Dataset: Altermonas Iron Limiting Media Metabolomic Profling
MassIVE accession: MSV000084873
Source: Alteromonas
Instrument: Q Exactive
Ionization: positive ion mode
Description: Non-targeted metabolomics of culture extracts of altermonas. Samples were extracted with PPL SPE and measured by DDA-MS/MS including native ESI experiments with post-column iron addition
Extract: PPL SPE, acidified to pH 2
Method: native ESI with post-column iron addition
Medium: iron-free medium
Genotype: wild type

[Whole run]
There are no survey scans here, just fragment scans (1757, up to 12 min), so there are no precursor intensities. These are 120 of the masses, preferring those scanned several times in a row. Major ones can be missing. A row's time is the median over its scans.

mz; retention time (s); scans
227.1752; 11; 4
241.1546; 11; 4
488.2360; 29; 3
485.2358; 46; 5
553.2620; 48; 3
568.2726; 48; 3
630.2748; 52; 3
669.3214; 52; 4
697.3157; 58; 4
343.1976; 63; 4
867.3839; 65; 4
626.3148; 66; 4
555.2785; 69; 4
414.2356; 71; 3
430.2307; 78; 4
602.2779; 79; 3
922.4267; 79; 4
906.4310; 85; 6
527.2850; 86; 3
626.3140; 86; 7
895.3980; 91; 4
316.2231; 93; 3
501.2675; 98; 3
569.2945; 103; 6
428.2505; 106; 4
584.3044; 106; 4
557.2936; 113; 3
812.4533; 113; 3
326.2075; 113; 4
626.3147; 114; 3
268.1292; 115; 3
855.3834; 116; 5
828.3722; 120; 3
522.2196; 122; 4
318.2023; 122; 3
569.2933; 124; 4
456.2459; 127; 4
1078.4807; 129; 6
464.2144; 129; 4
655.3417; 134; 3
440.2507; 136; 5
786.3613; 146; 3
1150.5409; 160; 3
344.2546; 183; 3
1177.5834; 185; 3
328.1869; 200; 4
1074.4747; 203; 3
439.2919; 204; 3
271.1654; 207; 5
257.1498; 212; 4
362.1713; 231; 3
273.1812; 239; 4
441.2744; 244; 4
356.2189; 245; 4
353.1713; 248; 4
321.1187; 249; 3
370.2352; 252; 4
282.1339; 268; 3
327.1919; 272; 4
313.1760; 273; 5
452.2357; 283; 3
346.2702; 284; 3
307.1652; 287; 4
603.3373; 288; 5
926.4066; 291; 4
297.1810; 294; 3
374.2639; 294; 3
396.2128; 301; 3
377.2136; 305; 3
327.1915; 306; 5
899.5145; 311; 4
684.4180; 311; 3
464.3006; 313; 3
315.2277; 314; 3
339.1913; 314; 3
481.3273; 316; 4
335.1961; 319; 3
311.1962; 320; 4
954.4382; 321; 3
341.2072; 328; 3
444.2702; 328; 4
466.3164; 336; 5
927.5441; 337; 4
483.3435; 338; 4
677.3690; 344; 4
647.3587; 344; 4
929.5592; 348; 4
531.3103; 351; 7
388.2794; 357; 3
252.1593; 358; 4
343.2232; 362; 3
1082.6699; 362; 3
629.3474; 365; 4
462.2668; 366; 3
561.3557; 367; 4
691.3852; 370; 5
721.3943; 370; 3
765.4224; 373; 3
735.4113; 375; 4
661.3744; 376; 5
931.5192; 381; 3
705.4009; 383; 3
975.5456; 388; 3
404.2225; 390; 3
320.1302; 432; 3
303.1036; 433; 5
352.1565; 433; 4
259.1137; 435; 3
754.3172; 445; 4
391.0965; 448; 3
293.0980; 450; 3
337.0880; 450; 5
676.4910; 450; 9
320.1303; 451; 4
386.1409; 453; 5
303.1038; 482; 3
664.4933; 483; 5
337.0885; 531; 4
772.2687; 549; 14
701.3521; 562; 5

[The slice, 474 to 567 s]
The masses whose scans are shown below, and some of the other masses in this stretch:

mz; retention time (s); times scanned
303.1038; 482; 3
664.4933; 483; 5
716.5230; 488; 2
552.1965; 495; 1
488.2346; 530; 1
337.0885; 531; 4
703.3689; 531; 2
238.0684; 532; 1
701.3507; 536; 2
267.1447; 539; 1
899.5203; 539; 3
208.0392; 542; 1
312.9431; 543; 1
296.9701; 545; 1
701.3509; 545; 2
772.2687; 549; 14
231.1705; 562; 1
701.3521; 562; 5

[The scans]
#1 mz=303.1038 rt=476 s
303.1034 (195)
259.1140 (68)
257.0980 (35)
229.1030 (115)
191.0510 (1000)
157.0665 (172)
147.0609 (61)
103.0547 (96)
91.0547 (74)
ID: Mass differences fit C2H2O3 to 229.1030. Fragments with one fitting formula: 103.0547 C8H7+, 91.0547 C7H7+. Ranked ion formulas (unconfirmed): C17H16FO4+ 0.48. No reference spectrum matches.

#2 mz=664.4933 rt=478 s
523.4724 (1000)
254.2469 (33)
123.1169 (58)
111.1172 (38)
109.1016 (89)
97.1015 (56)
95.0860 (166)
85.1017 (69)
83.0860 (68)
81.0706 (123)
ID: PE 30:0, C35H70NO8P, [M+H]+; phosphatidylethanolamine by its class-specific fragments.
Annotated peaks:
  523.4724 C33H63O4+
  123.1169 C9H15+
  109.1016 C8H13+
  97.1015 C7H13+
  95.0860 C7H11+
  85.1017 C6H13+
  83.0860 C6H11+
  81.0706 C6H9+

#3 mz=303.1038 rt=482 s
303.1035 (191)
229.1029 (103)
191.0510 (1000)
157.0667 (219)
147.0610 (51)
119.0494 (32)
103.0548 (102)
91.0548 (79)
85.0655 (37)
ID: Mass differences fit C2H2O3 to 229.1029. Fragments with one fitting formula: 103.0548 C8H7+, 91.0548 C7H7+. Ranked ion formulas (unconfirmed): C17H16FO4+ 0.35. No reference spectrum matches.

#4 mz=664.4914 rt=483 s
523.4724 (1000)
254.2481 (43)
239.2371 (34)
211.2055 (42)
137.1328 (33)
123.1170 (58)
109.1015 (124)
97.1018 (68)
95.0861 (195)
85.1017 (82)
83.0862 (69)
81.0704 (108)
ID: Fragments are those of a phosphatidylethanolamine. Mass fits PE 30:0, C35H70NO8P, as [M+H]+.
Annotated peaks:
  523.4724 C33H63O4+
  254.2481 C16H32NO+
  211.2055 C14H27O+
  123.1170 C9H15+
  109.1015 C8H13+
  97.1018 C7H13+
  95.0861 C7H11+
  85.1017 C6H13+
  83.0862 C6H11+
  81.0704 C6H9+

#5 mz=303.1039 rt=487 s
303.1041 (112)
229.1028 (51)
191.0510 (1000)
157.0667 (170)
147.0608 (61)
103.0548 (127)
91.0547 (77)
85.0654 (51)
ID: Fragments with one fitting formula: 103.0548 C8H7+, 91.0547 C7H7+, 85.0654 C5H9O+. Ranked ion formulas (unconfirmed): C17H16FO4+ 0.26. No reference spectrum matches.

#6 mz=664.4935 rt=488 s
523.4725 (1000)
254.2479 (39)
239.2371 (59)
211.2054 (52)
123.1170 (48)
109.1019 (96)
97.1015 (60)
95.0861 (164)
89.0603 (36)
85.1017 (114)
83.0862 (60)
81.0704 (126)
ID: Level 3: PE 30:0 | C35H70NO8P | [M+H]+.
Annotated peaks:
  523.4725 C33H63O4+
  239.2371 C16H31O+
  211.2054 C14H27O+
  123.1170 C9H15+
  109.1019 C8H13+
  97.1015 C7H13+
  95.0861 C7H11+
  85.1017 C6H13+
  83.0862 C6H11+
  81.0704 C6H9+

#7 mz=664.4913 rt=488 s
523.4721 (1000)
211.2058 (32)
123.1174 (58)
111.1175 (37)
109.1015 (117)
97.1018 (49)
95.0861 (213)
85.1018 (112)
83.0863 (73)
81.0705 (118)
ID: Lipid: PE 30:0 (C35H70NO8P, [M+H]+). Sum composition; the individual chains are not resolved.
Annotated peaks:
  523.4721 C33H63O4+
  123.1174 C9H15+
  109.1015 C8H13+
  97.1018 C7H13+
  95.0861 C7H11+
  85.1018 C6H13+
  83.0863 C6H11+
  81.0705 C6H9+

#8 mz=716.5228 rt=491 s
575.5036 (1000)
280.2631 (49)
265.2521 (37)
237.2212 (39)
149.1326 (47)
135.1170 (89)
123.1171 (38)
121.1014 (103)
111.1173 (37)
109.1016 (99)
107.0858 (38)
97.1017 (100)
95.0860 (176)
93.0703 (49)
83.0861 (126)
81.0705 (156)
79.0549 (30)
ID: [M+H]+ of PE 34:2, C39H74NO8P (rule-based lipid annotation).
Annotated peaks:
  575.5036 C37H67O4+
  280.2631 C18H34NO+
  149.1326 C11H17+
  135.1170 C10H15+
  121.1014 C9H13+
  109.1016 C8H13+
  97.1017 C7H13+
  95.0860 C7H11+
  93.0703 C7H9+
  83.0861 C6H11+
  81.0705 C6H9+

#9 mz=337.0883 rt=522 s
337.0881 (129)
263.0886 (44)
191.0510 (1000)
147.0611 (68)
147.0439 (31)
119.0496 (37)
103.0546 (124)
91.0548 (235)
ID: Fragments with one fitting formula: 103.0546 C8H7+, 91.0548 C7H7+. No formula scored well. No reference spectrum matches.

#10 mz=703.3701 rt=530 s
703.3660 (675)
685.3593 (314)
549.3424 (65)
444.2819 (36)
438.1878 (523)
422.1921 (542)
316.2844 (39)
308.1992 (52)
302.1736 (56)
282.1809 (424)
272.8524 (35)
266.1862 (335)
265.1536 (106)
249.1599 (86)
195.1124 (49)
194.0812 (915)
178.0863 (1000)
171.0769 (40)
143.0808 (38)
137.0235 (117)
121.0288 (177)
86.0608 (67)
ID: Mass differences fit H2O to 685.3593. Ranked ion formulas (unconfirmed): C42H50F3N2O4+ 0.83; C39H51N4O8+ 0.14. Top candidate: [M+H]+ of C42H49F3N2O4. Assuming C42H50F3N2O4+: peaks explained: 685.3593 C42H48F3N2O3+, 195.1124 C10H15N2O2+, 194.0812 C10H12NO3+, 178.0863 C10H12NO2+, 137.0235 C7H5O3+, 86.0608 C4H8NO+. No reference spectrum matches.

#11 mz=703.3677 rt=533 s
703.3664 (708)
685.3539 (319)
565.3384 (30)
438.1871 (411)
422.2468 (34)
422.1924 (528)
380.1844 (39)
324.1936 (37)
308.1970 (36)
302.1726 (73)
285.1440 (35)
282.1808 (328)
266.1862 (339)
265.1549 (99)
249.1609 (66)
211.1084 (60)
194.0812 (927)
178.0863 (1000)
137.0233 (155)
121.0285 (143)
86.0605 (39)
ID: Ranked ion formulas (unconfirmed): C40H49F2N4O5+ 0.84; C37H52N4NaO8+ 0.09. Top candidate: [M+H]+ of C40H48F2N4O5. Assuming C40H49F2N4O5+: peaks explained: 685.3539 C40H47F2N4O4+, 282.1808 C14H24N3O3+, 194.0812 C10H12NO3+, 178.0863 C10H12NO2+, 137.0233 C7H5O3+, 121.0285 C7H5O2+. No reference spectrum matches.

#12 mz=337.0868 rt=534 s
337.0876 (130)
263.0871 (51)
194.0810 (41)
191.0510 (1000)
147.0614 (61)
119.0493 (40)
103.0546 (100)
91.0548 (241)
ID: Fragments with one fitting formula: 103.0546 C8H7+, 91.0548 C7H7+. No formula scored well. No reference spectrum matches.

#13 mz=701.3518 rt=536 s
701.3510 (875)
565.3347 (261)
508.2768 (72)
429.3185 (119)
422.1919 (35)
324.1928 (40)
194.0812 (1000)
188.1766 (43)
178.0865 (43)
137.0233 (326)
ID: C34H49N6O10+; most likely C34H48N6O10 as [M+H]+. No structure assigned. Likely class: Benzene and substituted derivatives.
Annotated peaks:
  701.3510 C34H49N6O10+ precursor
  508.2768 C24H38N5O7+
  429.3185 C20H41N6O4+
  194.0812 C10H12NO3+
  188.1766 C9H22N3O+
  178.0865 C10H12NO2+
  137.0233 C7H5O3+
Candidates for C34H48N6O10 [M+H]+, with the chance of each:
  O=C(CC1(O)CC(=O)N(CCCCNCCCNC(=O)c2ccc(O)c(O)c2)C1=O)NCCCCNCCCNC(=O)c1ccc(O)c(O)c1, p=0.19
  none of these, p=0.81

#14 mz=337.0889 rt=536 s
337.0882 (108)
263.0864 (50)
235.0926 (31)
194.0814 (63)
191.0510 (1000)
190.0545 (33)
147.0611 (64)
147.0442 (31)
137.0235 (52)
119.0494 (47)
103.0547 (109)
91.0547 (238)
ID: Fragments with one fitting formula: 103.0547 C8H7+, 91.0547 C7H7+. No formula scored well. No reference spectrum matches.

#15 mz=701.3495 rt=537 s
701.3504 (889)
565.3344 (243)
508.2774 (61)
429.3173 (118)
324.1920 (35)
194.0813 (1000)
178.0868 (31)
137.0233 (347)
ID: C34H49N6O10+; most likely C34H48N6O10 as [M+H]+. No structure assigned. Likely class: Benzene and substituted derivatives.
Annotated peaks:
  701.3504 C34H49N6O10+ precursor
  508.2774 C24H38N5O7+
  194.0813 C10H12NO3+
  137.0233 C7H5O3+
Candidates for C34H48N6O10 [M+H]+, with the chance of each:
  O=C(CC1(O)CC(=O)N(CCCCNCCCNC(=O)c2ccc(O)c(O)c2)C1=O)NCCCCNCCCNC(=O)c1ccc(O)c(O)c1, p=0.19
  none of these, p=0.81

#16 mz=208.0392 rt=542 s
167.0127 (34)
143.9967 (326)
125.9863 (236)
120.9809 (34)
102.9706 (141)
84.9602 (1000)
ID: Likely calcium adduct ion: CaC7H10N3O2+.

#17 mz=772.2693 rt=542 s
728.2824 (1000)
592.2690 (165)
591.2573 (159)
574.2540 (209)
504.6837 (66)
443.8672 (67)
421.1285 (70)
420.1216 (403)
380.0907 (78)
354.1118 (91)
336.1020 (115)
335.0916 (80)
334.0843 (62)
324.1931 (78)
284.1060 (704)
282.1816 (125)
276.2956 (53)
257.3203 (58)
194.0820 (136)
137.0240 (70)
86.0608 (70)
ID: Mass differences fit CO2 to 728.2824. Fragments with one fitting formula: 86.0608 C4H8NO+. No formula scored well. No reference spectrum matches.

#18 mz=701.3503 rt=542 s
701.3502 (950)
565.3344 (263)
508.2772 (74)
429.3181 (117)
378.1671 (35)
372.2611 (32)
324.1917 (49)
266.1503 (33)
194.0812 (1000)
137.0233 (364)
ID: C34H49N6O10+; most likely C34H48N6O10 as [M+H]+. No structure assigned.
Annotated peaks:
  701.3502 C34H49N6O10+ precursor
  508.2772 C24H38N5O7+
  429.3181 C20H41N6O4+
  324.1917 C16H26N3O4+
  194.0812 C10H12NO3+
  137.0233 C7H5O3+
Candidates for C34H48N6O10 [M+H]+, with the chance of each:
  O=C(CC1(O)CC(=O)N(CCCCNCCCNC(=O)c2ccc(O)c(O)c2)C1=O)NCCCCNCCCNC(=O)c1ccc(O)c(O)c1, p=0.19
  none of these, p=0.81

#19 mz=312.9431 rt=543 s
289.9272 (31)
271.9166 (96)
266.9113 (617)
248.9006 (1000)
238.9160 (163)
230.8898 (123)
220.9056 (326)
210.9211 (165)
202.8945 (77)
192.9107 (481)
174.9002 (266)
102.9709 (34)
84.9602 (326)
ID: Likely inorganic or metal-containing ion.

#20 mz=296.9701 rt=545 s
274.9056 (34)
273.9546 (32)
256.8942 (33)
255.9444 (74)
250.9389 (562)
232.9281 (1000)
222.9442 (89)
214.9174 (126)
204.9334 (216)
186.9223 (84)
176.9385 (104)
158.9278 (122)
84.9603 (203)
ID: Likely inorganic or metal-containing ion.

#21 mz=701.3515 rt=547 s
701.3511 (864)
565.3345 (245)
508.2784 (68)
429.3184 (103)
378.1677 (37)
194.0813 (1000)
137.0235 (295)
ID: C34H49N6O10+; most likely C34H48N6O10 as [M+H]+. No structure assigned.
Annotated peaks:
  701.3511 C34H49N6O10+ precursor
  429.3184 C20H41N6O4+
  194.0813 C10H12NO3+
  137.0235 C7H5O3+
Candidates for C34H48N6O10 [M+H]+, with the chance of each:
  O=C(CC1(O)CC(=O)N(CCCCNCCCNC(=O)c2ccc(O)c(O)c2)C1=O)NCCCCNCCCNC(=O)c1ccc(O)c(O)c1, p=0.19
  none of these, p=0.81

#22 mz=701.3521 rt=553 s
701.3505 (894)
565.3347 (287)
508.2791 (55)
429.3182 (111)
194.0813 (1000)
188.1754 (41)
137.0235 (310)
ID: C34H49N6O10+; most likely C34H48N6O10 as [M+H]+. No structure assigned.
Annotated peaks:
  701.3505 C34H49N6O10+ precursor
  429.3182 C20H41N6O4+
  194.0813 C10H12NO3+
  188.1754 C9H22N3O+
  137.0235 C7H5O3+
Candidates for C34H48N6O10 [M+H]+, with the chance of each:
  O=C(CC1(O)CC(=O)N(CCCCNCCCNC(=O)c2ccc(O)c(O)c2)C1=O)NCCCCNCCCNC(=O)c1ccc(O)c(O)c1, p=0.19
  none of these, p=0.81

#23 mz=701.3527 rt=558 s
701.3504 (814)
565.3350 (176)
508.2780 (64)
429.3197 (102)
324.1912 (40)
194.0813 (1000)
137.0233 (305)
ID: C34H49N6O10+; most likely C34H48N6O10 as [M+H]+. No structure assigned.
Annotated peaks:
  701.3504 C34H49N6O10+ precursor
  508.2780 C24H38N5O7+
  324.1912 C16H26N3O4+
  194.0813 C10H12NO3+
  137.0233 C7H5O3+
Candidates for C34H48N6O10 [M+H]+, with the chance of each:
  O=C(CC1(O)CC(=O)N(CCCCNCCCNC(=O)c2ccc(O)c(O)c2)C1=O)NCCCCNCCCNC(=O)c1ccc(O)c(O)c1, p=0.19
  none of these, p=0.81

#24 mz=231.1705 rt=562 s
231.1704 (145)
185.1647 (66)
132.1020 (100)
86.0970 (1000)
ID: Tentatively H-Ile-Val-OH, CCC(C)C(N)C(=O)NC(C(=O)O)C(C)C or a related isomer (C11H22N2O3, [M+H]+). Likely class: Carboxylic acids and derivatives.
Annotated peaks:
  231.1704 C11H23N2O3+ precursor
  185.1647 C10H21N2O+
  132.1020 C6H14NO2+
  86.0970 C5H12N+
Candidates for C11H22N2O3 [M+H]+, with the chance of each:
  H-Ile-Val-OH, CCC(C)C(N)C(=O)NC(C(=O)O)C(C)C, p=0.26
  Leucylvaline, CC(C)CC(N)C(=O)NC(C(=O)O)C(C)C, p=0.06
  none of these, p=0.68

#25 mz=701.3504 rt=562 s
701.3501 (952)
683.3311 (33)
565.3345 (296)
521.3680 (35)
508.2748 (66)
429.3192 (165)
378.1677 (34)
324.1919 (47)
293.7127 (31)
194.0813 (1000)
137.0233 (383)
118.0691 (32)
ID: C34H49N6O10+; most likely C34H48N6O10 as [M+H]+. No structure assigned.
Annotated peaks:
  701.3501 C34H49N6O10+ precursor
  508.2748 C24H38N5O7+
  324.1919 C16H26N3O4+
  194.0813 C10H12NO3+
  137.0233 C7H5O3+
Candidates for C34H48N6O10 [M+H]+, with the chance of each:
  O=C(CC1(O)CC(=O)N(CCCCNCCCNC(=O)c2ccc(O)c(O)c2)C1=O)NCCCCNCCCNC(=O)c1ccc(O)c(O)c1, p=0.19
  none of these, p=0.81

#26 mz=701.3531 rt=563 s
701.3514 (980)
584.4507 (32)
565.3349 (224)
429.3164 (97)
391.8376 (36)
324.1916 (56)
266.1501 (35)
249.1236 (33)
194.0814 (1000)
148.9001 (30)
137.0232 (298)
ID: C34H49N6O10+; most likely C34H48N6O10 as [M+H]+. No structure assigned.
Annotated peaks:
  701.3514 C34H49N6O10+ precursor
  324.1916 C16H26N3O4+
  194.0814 C10H12NO3+
  137.0232 C7H5O3+
Candidates for C34H48N6O10 [M+H]+, with the chance of each:
  O=C(CC1(O)CC(=O)N(CCCCNCCCNC(=O)c2ccc(O)c(O)c2)C1=O)NCCCCNCCCNC(=O)c1ccc(O)c(O)c1, p=0.19
  none of these, p=0.81

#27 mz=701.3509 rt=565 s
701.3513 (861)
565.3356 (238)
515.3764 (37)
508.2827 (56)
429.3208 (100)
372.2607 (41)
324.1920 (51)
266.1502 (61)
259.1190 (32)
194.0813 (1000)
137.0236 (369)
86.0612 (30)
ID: C34H49N6O10+; most likely C34H48N6O10 as [M+H]+. No structure assigned.
Annotated peaks:
  701.3513 C34H49N6O10+ precursor
  508.2827 C29H38N3O5+
  372.2607 C17H34N5O4+
  324.1920 C16H26N3O4+
  266.1502 C13H20N3O3+
  194.0813 C10H12NO3+
  137.0236 C7H5O3+
Candidates for C34H48N6O10 [M+H]+, with the chance of each:
  O=C(CC1(O)CC(=O)N(CCCCNCCCNC(=O)c2ccc(O)c(O)c2)C1=O)NCCCCNCCCNC(=O)c1ccc(O)c(O)c1, p=0.19
  none of these, p=0.81

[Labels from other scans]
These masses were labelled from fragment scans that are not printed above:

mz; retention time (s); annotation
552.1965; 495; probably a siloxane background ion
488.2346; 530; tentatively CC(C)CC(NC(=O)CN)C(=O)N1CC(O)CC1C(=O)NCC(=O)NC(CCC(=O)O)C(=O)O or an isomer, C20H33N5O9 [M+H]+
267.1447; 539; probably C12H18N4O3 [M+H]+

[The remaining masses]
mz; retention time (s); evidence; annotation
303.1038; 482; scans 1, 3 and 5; unknown
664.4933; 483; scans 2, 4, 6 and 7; PE 30:0, C35H70NO8P [M+H]+
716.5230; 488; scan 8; PE 34:2, C39H74NO8P [M+H]+
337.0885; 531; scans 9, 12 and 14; unknown
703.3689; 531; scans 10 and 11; unknown
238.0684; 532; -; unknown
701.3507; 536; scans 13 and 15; probably C34H48N6O10 [M+H]+
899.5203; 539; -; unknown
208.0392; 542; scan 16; probably a calcium adduct ion
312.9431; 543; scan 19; probably an inorganic or metal-containing ion
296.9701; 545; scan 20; probably an inorganic or metal-containing ion
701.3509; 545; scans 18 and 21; probably C34H48N6O10 [M+H]+
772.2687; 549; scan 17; unknown
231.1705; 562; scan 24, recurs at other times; tentatively H-Ile-Val-OH or an isomer, C11H22N2O3 [M+H]+ (perhaps background, or a peak's tail)
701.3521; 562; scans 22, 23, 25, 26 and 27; probably C34H48N6O10 [M+H]+